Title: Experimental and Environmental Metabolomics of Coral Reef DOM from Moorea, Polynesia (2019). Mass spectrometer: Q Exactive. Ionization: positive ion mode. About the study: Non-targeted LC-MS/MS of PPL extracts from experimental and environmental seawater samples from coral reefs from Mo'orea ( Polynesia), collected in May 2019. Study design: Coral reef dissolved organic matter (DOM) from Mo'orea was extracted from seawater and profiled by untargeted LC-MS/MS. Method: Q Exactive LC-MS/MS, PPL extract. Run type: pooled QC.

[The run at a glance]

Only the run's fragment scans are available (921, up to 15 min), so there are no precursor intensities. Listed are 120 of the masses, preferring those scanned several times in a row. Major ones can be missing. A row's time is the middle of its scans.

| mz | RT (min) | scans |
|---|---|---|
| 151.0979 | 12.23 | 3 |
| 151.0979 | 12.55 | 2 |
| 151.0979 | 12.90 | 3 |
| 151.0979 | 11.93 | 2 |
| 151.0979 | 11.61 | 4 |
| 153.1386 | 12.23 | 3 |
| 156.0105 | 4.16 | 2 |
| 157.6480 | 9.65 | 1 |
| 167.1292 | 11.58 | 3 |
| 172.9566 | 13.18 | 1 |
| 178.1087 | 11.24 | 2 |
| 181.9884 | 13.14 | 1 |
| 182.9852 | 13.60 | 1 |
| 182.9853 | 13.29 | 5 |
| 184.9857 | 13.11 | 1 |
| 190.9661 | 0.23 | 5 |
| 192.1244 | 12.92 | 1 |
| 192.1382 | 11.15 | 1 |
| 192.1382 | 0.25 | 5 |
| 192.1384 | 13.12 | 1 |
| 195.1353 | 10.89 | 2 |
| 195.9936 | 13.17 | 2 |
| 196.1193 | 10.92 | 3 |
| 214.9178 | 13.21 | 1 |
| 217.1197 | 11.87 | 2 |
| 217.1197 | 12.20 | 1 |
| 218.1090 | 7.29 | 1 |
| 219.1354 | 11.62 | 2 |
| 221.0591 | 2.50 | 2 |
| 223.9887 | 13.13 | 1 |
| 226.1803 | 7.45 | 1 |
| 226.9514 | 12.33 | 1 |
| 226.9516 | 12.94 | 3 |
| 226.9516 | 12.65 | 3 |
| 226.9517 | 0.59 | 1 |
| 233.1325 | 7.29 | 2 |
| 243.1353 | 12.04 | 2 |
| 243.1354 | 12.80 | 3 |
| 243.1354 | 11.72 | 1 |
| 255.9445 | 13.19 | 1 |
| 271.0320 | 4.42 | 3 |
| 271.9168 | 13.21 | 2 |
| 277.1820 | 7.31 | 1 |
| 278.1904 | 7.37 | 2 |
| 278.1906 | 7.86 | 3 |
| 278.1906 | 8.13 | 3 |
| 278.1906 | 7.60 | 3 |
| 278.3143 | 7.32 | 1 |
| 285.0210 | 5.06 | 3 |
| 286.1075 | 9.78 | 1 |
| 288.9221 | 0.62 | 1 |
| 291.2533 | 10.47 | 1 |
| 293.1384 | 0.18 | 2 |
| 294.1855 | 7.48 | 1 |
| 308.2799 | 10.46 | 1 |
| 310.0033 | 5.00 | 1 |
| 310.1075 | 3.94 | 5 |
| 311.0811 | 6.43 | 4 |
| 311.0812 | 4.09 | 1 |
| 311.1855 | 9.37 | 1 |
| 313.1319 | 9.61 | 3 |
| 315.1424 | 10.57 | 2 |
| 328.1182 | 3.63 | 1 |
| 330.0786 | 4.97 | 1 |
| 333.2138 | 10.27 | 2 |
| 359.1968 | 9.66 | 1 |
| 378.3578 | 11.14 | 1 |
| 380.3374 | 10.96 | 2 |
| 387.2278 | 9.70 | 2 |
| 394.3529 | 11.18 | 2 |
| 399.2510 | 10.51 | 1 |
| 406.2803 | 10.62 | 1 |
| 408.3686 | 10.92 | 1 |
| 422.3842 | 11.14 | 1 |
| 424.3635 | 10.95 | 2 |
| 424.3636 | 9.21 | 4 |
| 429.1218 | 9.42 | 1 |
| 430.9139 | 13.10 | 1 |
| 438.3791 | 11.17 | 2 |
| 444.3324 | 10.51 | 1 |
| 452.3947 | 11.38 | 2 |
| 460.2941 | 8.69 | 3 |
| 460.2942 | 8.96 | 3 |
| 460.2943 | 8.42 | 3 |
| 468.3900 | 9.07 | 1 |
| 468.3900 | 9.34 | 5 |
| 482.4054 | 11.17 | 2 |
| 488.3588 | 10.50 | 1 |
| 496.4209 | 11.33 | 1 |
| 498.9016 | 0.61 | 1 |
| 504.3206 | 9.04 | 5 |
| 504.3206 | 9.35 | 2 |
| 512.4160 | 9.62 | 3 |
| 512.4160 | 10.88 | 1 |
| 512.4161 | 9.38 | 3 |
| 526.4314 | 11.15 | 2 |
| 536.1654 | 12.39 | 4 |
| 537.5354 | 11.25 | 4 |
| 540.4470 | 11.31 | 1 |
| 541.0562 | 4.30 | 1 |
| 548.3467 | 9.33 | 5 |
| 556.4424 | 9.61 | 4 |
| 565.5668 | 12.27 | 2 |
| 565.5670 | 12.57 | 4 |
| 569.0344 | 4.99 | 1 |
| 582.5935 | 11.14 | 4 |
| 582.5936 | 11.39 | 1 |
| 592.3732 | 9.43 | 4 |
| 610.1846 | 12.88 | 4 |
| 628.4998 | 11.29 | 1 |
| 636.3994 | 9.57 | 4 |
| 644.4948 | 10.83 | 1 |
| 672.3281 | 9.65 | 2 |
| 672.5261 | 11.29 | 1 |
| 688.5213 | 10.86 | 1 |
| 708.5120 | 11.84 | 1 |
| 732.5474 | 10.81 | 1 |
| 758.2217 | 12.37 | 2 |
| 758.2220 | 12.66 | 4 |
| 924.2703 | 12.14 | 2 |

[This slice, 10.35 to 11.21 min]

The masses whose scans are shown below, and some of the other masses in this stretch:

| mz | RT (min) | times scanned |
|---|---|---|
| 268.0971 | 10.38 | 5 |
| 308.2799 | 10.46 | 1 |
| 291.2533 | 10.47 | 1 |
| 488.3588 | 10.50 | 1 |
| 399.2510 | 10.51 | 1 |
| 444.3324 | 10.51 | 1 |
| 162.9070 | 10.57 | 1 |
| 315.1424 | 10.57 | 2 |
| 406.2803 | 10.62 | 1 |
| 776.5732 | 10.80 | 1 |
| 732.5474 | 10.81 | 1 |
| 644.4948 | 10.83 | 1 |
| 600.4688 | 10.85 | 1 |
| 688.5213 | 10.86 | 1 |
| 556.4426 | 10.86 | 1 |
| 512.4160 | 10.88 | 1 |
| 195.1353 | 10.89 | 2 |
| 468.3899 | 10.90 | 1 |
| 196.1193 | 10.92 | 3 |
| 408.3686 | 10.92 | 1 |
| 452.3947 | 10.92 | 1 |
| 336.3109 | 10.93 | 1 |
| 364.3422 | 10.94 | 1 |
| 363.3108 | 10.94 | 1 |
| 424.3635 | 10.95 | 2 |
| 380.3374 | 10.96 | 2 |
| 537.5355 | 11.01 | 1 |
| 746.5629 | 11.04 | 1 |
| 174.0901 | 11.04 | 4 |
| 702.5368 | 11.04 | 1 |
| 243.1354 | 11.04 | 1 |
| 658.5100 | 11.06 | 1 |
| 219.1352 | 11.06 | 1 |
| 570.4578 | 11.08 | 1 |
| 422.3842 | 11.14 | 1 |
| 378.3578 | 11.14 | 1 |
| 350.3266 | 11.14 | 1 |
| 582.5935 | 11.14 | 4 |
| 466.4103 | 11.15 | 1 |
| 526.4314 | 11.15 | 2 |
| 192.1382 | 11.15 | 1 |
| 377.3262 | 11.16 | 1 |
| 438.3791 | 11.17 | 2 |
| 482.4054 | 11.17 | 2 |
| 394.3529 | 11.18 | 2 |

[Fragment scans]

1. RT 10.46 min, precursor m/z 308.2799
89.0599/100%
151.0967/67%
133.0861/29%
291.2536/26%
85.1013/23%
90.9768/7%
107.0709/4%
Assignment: [M+NH4]+ of C16H34O4; a weak lead is 2-[2-(2-decoxyethoxy)ethoxy]ethanol, CCCCCCCCCCOCCOCCOCCO or something close to it. (p = 0.56).
Peaks: 85.1013 C6H13+; 107.0709 C4H11O3+; 151.0967 C6H15O4+; 291.2536 C16H35O4+

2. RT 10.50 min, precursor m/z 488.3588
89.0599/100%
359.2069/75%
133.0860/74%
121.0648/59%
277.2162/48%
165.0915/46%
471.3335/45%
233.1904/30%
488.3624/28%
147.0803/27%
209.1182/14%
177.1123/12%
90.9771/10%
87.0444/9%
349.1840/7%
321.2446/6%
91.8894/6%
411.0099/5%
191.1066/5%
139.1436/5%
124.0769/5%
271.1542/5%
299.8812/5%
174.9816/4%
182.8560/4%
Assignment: Likely CC(C)(C)CC(C)(C)c1ccc(OCCOCCOCCOCCOCCOCCO)cc1 (C26H46O7, [M+NH4]+). (p = 0.77). Class: Benzene and substituted derivatives.
Peaks: 87.0444 C4H7O2+; 121.0648 C8H9O+; 147.0803 C10H11O+; 165.0915 C10H13O2+; 191.1066 C12H15O2+; 209.1182 C12H17O3+; 233.1904 C16H25O+ (*CCOc1ccc(C(C)(C)CC(C)(C)C)cc1); 271.1542 C14H23O5+; 359.2069 C18H31O7+ (*c1ccc(OCCOCCOCCOCCOCCOCCO)cc1); 471.3335 C26H47O7+; 488.3624 C26H50NO7+ precursor
Ranked candidates for C26H46O7 [M+NH4]+: 0.77 CC(C)(C)CC(C)(C)c1ccc(OCCOCCOCCOCCOCCOCCO)cc1; 0.23 other

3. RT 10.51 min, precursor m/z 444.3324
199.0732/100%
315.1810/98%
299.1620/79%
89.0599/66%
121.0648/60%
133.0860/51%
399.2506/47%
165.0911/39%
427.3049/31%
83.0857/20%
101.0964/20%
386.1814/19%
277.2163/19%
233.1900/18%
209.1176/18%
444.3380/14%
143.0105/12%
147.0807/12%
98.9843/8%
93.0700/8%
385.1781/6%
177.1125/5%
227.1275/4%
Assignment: Ion formula C24H46NO6+; adduct and structure open. (p = 1.00). Class: Benzene and substituted derivatives.
Peaks: 83.0857 C6H11+; 93.0700 C7H9+; 101.0964 C6H13O+; 121.0648 C8H9O+; 147.0807 C10H11O+; 165.0911 C10H13O2+; 209.1176 C12H17O3+; 227.1275 C12H19O4+; 233.1900 C16H25O+; 315.1810 C16H27O6+; 427.3049 C24H43O6+

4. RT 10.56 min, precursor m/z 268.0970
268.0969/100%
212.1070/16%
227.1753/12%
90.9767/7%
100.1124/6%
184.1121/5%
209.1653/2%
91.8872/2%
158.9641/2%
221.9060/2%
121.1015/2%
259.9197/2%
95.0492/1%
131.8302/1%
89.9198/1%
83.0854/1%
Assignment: Ion formula probably C16H14NO3+.

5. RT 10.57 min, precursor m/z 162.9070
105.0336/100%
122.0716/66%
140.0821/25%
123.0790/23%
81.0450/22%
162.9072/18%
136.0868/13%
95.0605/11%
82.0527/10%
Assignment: Unassigned.

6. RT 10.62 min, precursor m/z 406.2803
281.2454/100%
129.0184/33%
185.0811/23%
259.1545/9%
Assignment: Ion formula probably C20H40NO7+. This scan alone may not settle the call.

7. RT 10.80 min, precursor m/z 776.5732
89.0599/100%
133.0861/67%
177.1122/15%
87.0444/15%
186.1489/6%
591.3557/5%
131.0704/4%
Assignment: Ion formula probably C38H82NO14+. (p = 0.50). Class: Organooxygen compounds.
Peaks: 87.0444 C4H7O2+; 89.0599 C4H9O2+; 131.0704 C6H11O3+; 133.0861 C6H13O3+; 177.1122 C8H17O4+; 186.1489 C10H20NO2+
Ranked candidates for C38H78O14 [M+NH4]+: 0.42 CCCCCCCCCCCCOCCOCCOCCOCCOCCOCCOCCOCCOCCOCCOCCOCCOCCO; 0.58 other

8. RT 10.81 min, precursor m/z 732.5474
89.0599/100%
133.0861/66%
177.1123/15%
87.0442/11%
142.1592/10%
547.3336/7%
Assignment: [M+NH4]+ of C36H74O13; a weak lead is CCCCCCCCCCCCOCCOCCOCCOCCOCCOCCOCCOCCOCCOCCOCCOCCO or something close to it. (p = 0.52). Class: Organooxygen compounds.
Peaks: 87.0442 C4H7O2+; 89.0599 C4H9O2+; 133.0861 C6H13O3+; 177.1123 C8H17O4+; 547.3336 C24H51O13+

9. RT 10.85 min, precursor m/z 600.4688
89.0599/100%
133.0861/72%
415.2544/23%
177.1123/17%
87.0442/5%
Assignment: [M+NH4]+ of C30H62O10; probably Polidocanol, CCCCCCCCCCCCOCCOCCOCCOCCOCCOCCOCCOCCOCCO or a near isomer. (p = 0.86). Class: Organooxygen compounds.
Peaks: 87.0442 C4H7O2+; 89.0599 C4H9O2+; 133.0861 C6H13O3+; 177.1123 C8H17O4+; 415.2544 C18H39O10+

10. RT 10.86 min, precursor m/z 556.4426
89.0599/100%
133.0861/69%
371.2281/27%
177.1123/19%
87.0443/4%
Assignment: [M+NH4]+ of C28H58O9; probably Octaethylene glycol monododecyl ether, CCCCCCCCCCCCOCCOCCOCCOCCOCCOCCOCCOCCO or a near isomer. (p = 0.75). Class: Organooxygen compounds.
Peaks: 87.0443 C4H7O2+; 89.0599 C4H9O2+; 133.0861 C6H13O3+; 177.1123 C8H17O4+; 371.2281 C16H35O9+

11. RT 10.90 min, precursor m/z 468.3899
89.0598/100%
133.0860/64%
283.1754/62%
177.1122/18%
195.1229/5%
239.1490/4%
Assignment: C24H54NO7+; most likely C24H50O7 as [M+NH4]+. No structure assigned. (p = 0.84). Class: Organooxygen compounds.
Peaks: 195.1229 C8H19O5+; 239.1490 C10H23O6+; 283.1754 C12H27O7+
Ranked candidates for C24H50O7 [M+NH4]+: 0.38 Hexaethylene glycol monododecyl ether, CCCCCCCCCCCCOCCOCCOCCOCCOCCOCCO; 0.05 CCCCCCCCCCC(C)OCCOCCOCCOCCOCCOCCO (in silico); 0.57 other

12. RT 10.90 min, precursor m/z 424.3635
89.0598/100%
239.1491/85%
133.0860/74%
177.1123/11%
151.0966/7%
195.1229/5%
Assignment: [M+NH4]+ of C22H46O6; probably Laureth-5, CCCCCCCCCCCCOCCOCCOCCOCCOCCO or a near isomer. (p = 0.78). Class: Organooxygen compounds.
Peaks: 151.0966 C6H15O4+; 195.1229 C8H19O5+; 239.1491 C10H23O6+
Ranked candidates for C22H46O6 [M+NH4]+: 0.49 Laureth-5, CCCCCCCCCCCCOCCOCCOCCOCCOCCO; 0.17 CCCCCCCCCCC(C)OCCOCCOCCOCCOCCO; 0.09 CCCCCCCCCC(CC)OCCOCCOCCOCCOCCO; 0.04 CCCCCCCC(CCCC)OCCOCCOCCOCCOCCO; 0.21 other

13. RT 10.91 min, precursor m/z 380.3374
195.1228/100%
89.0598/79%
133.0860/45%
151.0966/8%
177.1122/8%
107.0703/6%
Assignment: [M+NH4]+ of C20H42O5; a weak lead is 3,6,9,12-Tetraoxatetracosan-1-ol, CCCCCCCCCCCCOCCOCCOCCOCCO or something close to it. (p = 0.69). Class: Organooxygen compounds.
Peaks: 107.0703 C4H11O3+; 151.0966 C6H15O4+; 195.1228 C8H19O5+

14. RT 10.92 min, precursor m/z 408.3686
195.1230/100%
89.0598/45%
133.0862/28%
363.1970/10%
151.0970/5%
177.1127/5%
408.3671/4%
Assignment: C22H50NO5+; most likely C22H46O5 as [M+NH4]+. No structure assigned. (p = 0.84). Class: Organooxygen compounds.
Peaks: 151.0970 C6H15O4+; 195.1230 C8H19O5+; 408.3671 C22H50NO5+ precursor
Ranked candidates for C22H46O5 [M+NH4]+: 0.30 2-[2-[2-(2-tetradecoxyethoxy)ethoxy]ethoxy]ethanol, CCCCCCCCCCCCCCOCCOCCOCCOCCO; 0.03 CCCCCCCCCCCCC(C)OCCOCCOCCOCCO (in silico); 0.67 other

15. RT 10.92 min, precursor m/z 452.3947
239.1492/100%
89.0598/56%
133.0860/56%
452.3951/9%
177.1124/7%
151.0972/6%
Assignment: [M+NH4]+ of C24H50O6; probably CCCCCCCCCCCCCCOCCOCCOCCOCCOCCO or a near isomer. (p = 0.74). Class: Organooxygen compounds.
Peaks: 151.0972 C6H15O4+; 239.1492 C10H23O6+; 452.3951 C24H54NO6+ precursor

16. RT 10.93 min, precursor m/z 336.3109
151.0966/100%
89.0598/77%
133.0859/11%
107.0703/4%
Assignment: [M+NH4]+ of C18H38O4; probably Triethylene Glycol Monododecyl Ether, CCCCCCCCCCCCOCCOCCOCCO or a near isomer. (p = 0.77). Class: Organooxygen compounds.
Peaks: 107.0703 C4H11O3+; 151.0966 C6H15O4+

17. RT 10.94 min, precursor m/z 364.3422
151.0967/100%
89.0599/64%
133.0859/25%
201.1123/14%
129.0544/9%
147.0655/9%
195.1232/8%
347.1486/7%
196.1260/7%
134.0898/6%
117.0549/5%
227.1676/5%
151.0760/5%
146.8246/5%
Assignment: C20H46NO4+; most likely C20H42O4 as [M+NH4]+. No structure assigned. (p = 0.80). Class: Organooxygen compounds.
Peaks: 117.0549 C5H9O3+; 151.0967 C6H15O4+
Ranked candidates for C20H42O4 [M+NH4]+: 0.46 2-[2-(2-tetradecoxyethoxy)ethoxy]ethanol, CCCCCCCCCCCCCCOCCOCCOCCO; 0.11 2-[2-(2-tetradecan-2-yloxyethoxy)ethoxy]ethanol, CCCCCCCCCCCCC(C)OCCOCCOCCO; 0.43 other

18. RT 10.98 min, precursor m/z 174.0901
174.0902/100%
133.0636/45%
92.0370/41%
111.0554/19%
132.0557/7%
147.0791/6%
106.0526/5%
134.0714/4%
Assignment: Losses from the precursor: HCN to 147.0791. Small ions: 134.0714 C7H8N3+, 132.0557 C7H6N3+.

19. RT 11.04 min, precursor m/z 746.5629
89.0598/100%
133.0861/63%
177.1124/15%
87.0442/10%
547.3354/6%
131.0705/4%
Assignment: Ion formula probably C37H80NO13+. (p = 0.66). Class: Organooxygen compounds.
Peaks: 87.0442 C4H7O2+; 89.0598 C4H9O2+; 131.0705 C6H11O3+; 133.0861 C6H13O3+; 177.1124 C8H17O4+; 547.3354 C24H51O13+
Ranked candidates for C37H76O13 [M+NH4]+: 0.16 CCCCCCCCCCCCCOCCOCCOCCOCCOCCOCCOCCOCCOCCOCCOCCOCCO; 0.06 CCCCCCCCCCCC(C)OCCOCCOCCOCCOCCOCCOCCOCCOCCOCCOCCOCCO (in silico); 0.78 other

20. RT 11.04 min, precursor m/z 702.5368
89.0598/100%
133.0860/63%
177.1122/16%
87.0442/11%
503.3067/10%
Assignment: Ion formula probably C35H76NO12+. (p = 0.58).
Peaks: 87.0442 C4H7O2+; 89.0598 C4H9O2+; 133.0860 C6H13O3+; 177.1122 C8H17O4+; 503.3067 C22H47O12+
Ranked candidates for C35H72O12 [M+NH4]+: 0.41 CCCCCCCCCCCCCOCCOCCOCCOCCOCCOCCOCCOCCOCCOCCOCCO; 0.59 other

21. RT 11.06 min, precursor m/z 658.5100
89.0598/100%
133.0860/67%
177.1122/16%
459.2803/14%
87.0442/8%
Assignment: C33H72NO11+; most likely C33H68O11 as [M+NH4]+. No structure assigned. (p = 0.78). Class: Organooxygen compounds.
Peaks: 87.0442 C4H7O2+; 89.0598 C4H9O2+; 133.0860 C6H13O3+; 177.1122 C8H17O4+; 459.2803 C20H43O11+
Ranked candidates for C33H68O11 [M+NH4]+: 0.23 C13-Alcohol-10-ethoxylate, CCCCCCCCCCCCCOCCOCCOCCOCCOCCOCCOCCOCCOCCOCCO; 0.20 CCCCCCCCCCCC(C)OCCOCCOCCOCCOCCOCCOCCOCCOCCOCCO; 0.05 CC(C)CCCCCCCCCCOCCOCCOCCOCCOCCOCCOCCOCCOCCOCCO; 0.52 other

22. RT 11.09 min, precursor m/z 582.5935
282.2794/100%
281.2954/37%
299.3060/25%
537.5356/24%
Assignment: C36H76N3O2+; most likely C36H72N2O2 as [M+NH4]+. No structure assigned. (p = 0.76).
Peaks: 281.2954 C18H37N2+; 282.2794 C18H36NO+; 299.3060 C18H39N2O+; 537.5356 C34H69N2O2+
Ranked candidates for C36H72N2O2 [M+NH4]+: 0.62 N-[2-(hexadecanoylamino)ethyl]octadecanamide, CCCCCCCCCCCCCCCCCC(=O)NCCNC(=O)CCCCCCCCCCCCCCC; 0.38 other

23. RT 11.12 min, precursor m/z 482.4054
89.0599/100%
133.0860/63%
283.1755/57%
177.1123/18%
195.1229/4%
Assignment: C25H56NO7+; most likely C25H52O7 as [M+NH4]+. No structure assigned. (p = 0.89). Class: Organooxygen compounds.
Peaks: 195.1229 C8H19O5+; 283.1755 C12H27O7+
Ranked candidates for C25H52O7 [M+NH4]+: 0.27 CCCCCCCCCCCCCOCCOCCOCCOCCOCCOCCO; 0.08 CCCCCCCCCCCC(C)OCCOCCOCCOCCOCCOCCO (in silico); 0.65 other

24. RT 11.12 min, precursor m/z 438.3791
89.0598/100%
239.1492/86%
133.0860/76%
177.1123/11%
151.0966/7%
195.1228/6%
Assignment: C23H52NO6+; most likely C23H48O6 as [M+NH4]+. No structure assigned. (p = 0.89). Class: Organooxygen compounds.
Peaks: 151.0966 C6H15O4+; 195.1228 C8H19O5+; 239.1492 C10H23O6+
Ranked candidates for C23H48O6 [M+NH4]+: 0.20 2-[2-[2-[2-(2-tridecoxyethoxy)ethoxy]ethoxy]ethoxy]ethanol, CCCCCCCCCCCCCOCCOCCOCCOCCOCCO; 0.11 CCCCCCCCCCCC(C)OCCOCCOCCOCCOCCO (in silico); 0.69 other

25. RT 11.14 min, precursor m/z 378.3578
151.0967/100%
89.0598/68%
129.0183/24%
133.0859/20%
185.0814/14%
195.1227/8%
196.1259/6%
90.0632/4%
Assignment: Ion formula probably C21H48NO4+. (p = 0.62).
Peaks: 151.0967 C6H15O4+
Ranked candidates for C21H44O4 [M+NH4]+: 0.47 2-[2-(2-pentadecoxyethoxy)ethoxy]ethanol, CCCCCCCCCCCCCCCOCCOCCOCCO; 0.53 other

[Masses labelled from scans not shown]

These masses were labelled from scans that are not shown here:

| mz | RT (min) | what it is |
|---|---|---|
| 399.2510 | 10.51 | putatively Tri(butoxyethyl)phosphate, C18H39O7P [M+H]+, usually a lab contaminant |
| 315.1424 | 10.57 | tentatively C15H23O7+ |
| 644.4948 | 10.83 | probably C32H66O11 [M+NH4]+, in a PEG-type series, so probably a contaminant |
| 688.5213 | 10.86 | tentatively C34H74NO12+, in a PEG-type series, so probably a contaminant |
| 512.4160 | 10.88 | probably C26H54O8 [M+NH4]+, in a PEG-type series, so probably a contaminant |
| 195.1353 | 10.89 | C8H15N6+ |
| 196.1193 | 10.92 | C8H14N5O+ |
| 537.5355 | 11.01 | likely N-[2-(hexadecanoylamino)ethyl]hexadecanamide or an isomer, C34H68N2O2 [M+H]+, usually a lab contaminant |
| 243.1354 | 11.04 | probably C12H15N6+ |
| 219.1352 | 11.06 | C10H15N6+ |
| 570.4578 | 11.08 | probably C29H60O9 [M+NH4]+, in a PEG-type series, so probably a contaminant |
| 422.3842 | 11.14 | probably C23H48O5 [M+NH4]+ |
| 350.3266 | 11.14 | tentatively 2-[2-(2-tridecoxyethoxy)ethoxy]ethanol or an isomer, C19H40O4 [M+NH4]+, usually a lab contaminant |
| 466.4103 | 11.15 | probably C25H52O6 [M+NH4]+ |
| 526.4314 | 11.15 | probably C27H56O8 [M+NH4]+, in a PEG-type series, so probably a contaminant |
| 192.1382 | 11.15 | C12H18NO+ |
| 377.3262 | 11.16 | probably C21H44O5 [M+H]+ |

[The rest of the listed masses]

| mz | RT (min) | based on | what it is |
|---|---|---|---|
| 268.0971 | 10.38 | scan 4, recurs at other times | tentatively C16H14NO3+ (perhaps background, or a peak's tail) |
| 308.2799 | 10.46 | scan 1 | tentatively 2-[2-(2-decoxyethoxy)ethoxy]ethanol or an isomer, C16H34O4 [M+NH4]+, usually a lab contaminant |
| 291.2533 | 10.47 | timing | probably [M+H]+ of the molecule that gives 308.2799 (tentatively 2-[2-(2-decoxyethoxy)ethoxy]ethanol or an isomer), usually a lab contaminant |
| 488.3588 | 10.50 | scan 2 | likely CC(C)(C)CC(C)(C)c1ccc(OCCOCCOCCOCCOCCOCCO)cc1, C26H46O7 [M+NH4]+, usually a lab contaminant |
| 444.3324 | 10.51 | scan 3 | C24H46NO6+ |
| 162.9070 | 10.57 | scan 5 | no label |
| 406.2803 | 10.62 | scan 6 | tentatively C20H40NO7+ |
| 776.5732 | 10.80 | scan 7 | tentatively C38H82NO14+, in a PEG-type series, so probably a contaminant |
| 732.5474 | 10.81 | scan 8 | tentatively CCCCCCCCCCCCOCCOCCOCCOCCOCCOCCOCCOCCOCCOCCOCCOCCO or an isomer, C36H74O13 [M+NH4]+, usually a lab contaminant |
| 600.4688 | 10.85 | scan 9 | likely Polidocanol or an isomer, C30H62O10 [M+NH4]+, usually a lab contaminant |
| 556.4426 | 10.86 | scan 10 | likely Octaethylene glycol monododecyl ether or an isomer, C28H58O9 [M+NH4]+, usually a lab contaminant |
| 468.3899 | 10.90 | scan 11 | probably C24H50O7 [M+NH4]+, in a PEG-type series, so probably a contaminant |
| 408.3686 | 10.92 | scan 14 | probably C22H46O5 [M+NH4]+, in a PEG-type series, so probably a contaminant |
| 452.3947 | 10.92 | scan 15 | likely CCCCCCCCCCCCCCOCCOCCOCCOCCOCCO or an isomer, C24H50O6 [M+NH4]+, usually a lab contaminant |
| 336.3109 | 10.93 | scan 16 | likely Triethylene Glycol Monododecyl Ether or an isomer, C18H38O4 [M+NH4]+, usually a lab contaminant |
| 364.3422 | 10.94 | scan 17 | probably C20H42O4 [M+NH4]+, in a PEG-type series, so probably a contaminant |
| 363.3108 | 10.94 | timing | probably [M+H]+ of the molecule that gives 380.3374 (tentatively 3,6,9,12-Tetraoxatetracosan-1-ol or an isomer), usually a lab contaminant |
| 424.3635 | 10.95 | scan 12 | likely Laureth-5 or an isomer, C22H46O6 [M+NH4]+, usually a lab contaminant |
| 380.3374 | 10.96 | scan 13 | tentatively 3,6,9,12-Tetraoxatetracosan-1-ol or an isomer, C20H42O5 [M+NH4]+, usually a lab contaminant |
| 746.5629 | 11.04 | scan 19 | tentatively C37H80NO13+ |
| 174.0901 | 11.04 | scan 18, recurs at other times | no label (perhaps background, or a peak's tail) |
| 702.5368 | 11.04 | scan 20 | tentatively C35H76NO12+ |
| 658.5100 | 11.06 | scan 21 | probably C33H68O11 [M+NH4]+ |
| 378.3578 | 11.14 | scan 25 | tentatively C21H48NO4+ |
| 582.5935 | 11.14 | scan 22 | probably C36H72N2O2 [M+NH4]+ |
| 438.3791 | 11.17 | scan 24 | probably C23H48O6 [M+NH4]+, in a PEG-type series, so probably a contaminant |
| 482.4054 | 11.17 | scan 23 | probably C25H52O7 [M+NH4]+, in a PEG-type series, so probably a contaminant |
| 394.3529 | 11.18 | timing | probably [M+NH4]+ of the molecule that gives 377.3262 (C21H44O5) |

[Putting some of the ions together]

- At 10.46 min, 2 masses probably come from one molecule, tentatively 2-[2-(2-decoxyethoxy)ethoxy]ethanol or an isomer (C16H34O4), usually a lab contaminant: 308.2799 [M+NH4]+ and 291.2533 [M+H]+.
- At 10.96 min, 2 masses probably come from one molecule, tentatively 3,6,9,12-Tetraoxatetracosan-1-ol or an isomer (C20H42O5), usually a lab contaminant: 380.3374 [M+NH4]+ and 363.3108 [M+H]+.
- At 11.16 min, 2 masses probably come from one molecule, C21H44O5: 377.3262 [M+H]+ and 394.3529 [M+NH4]+.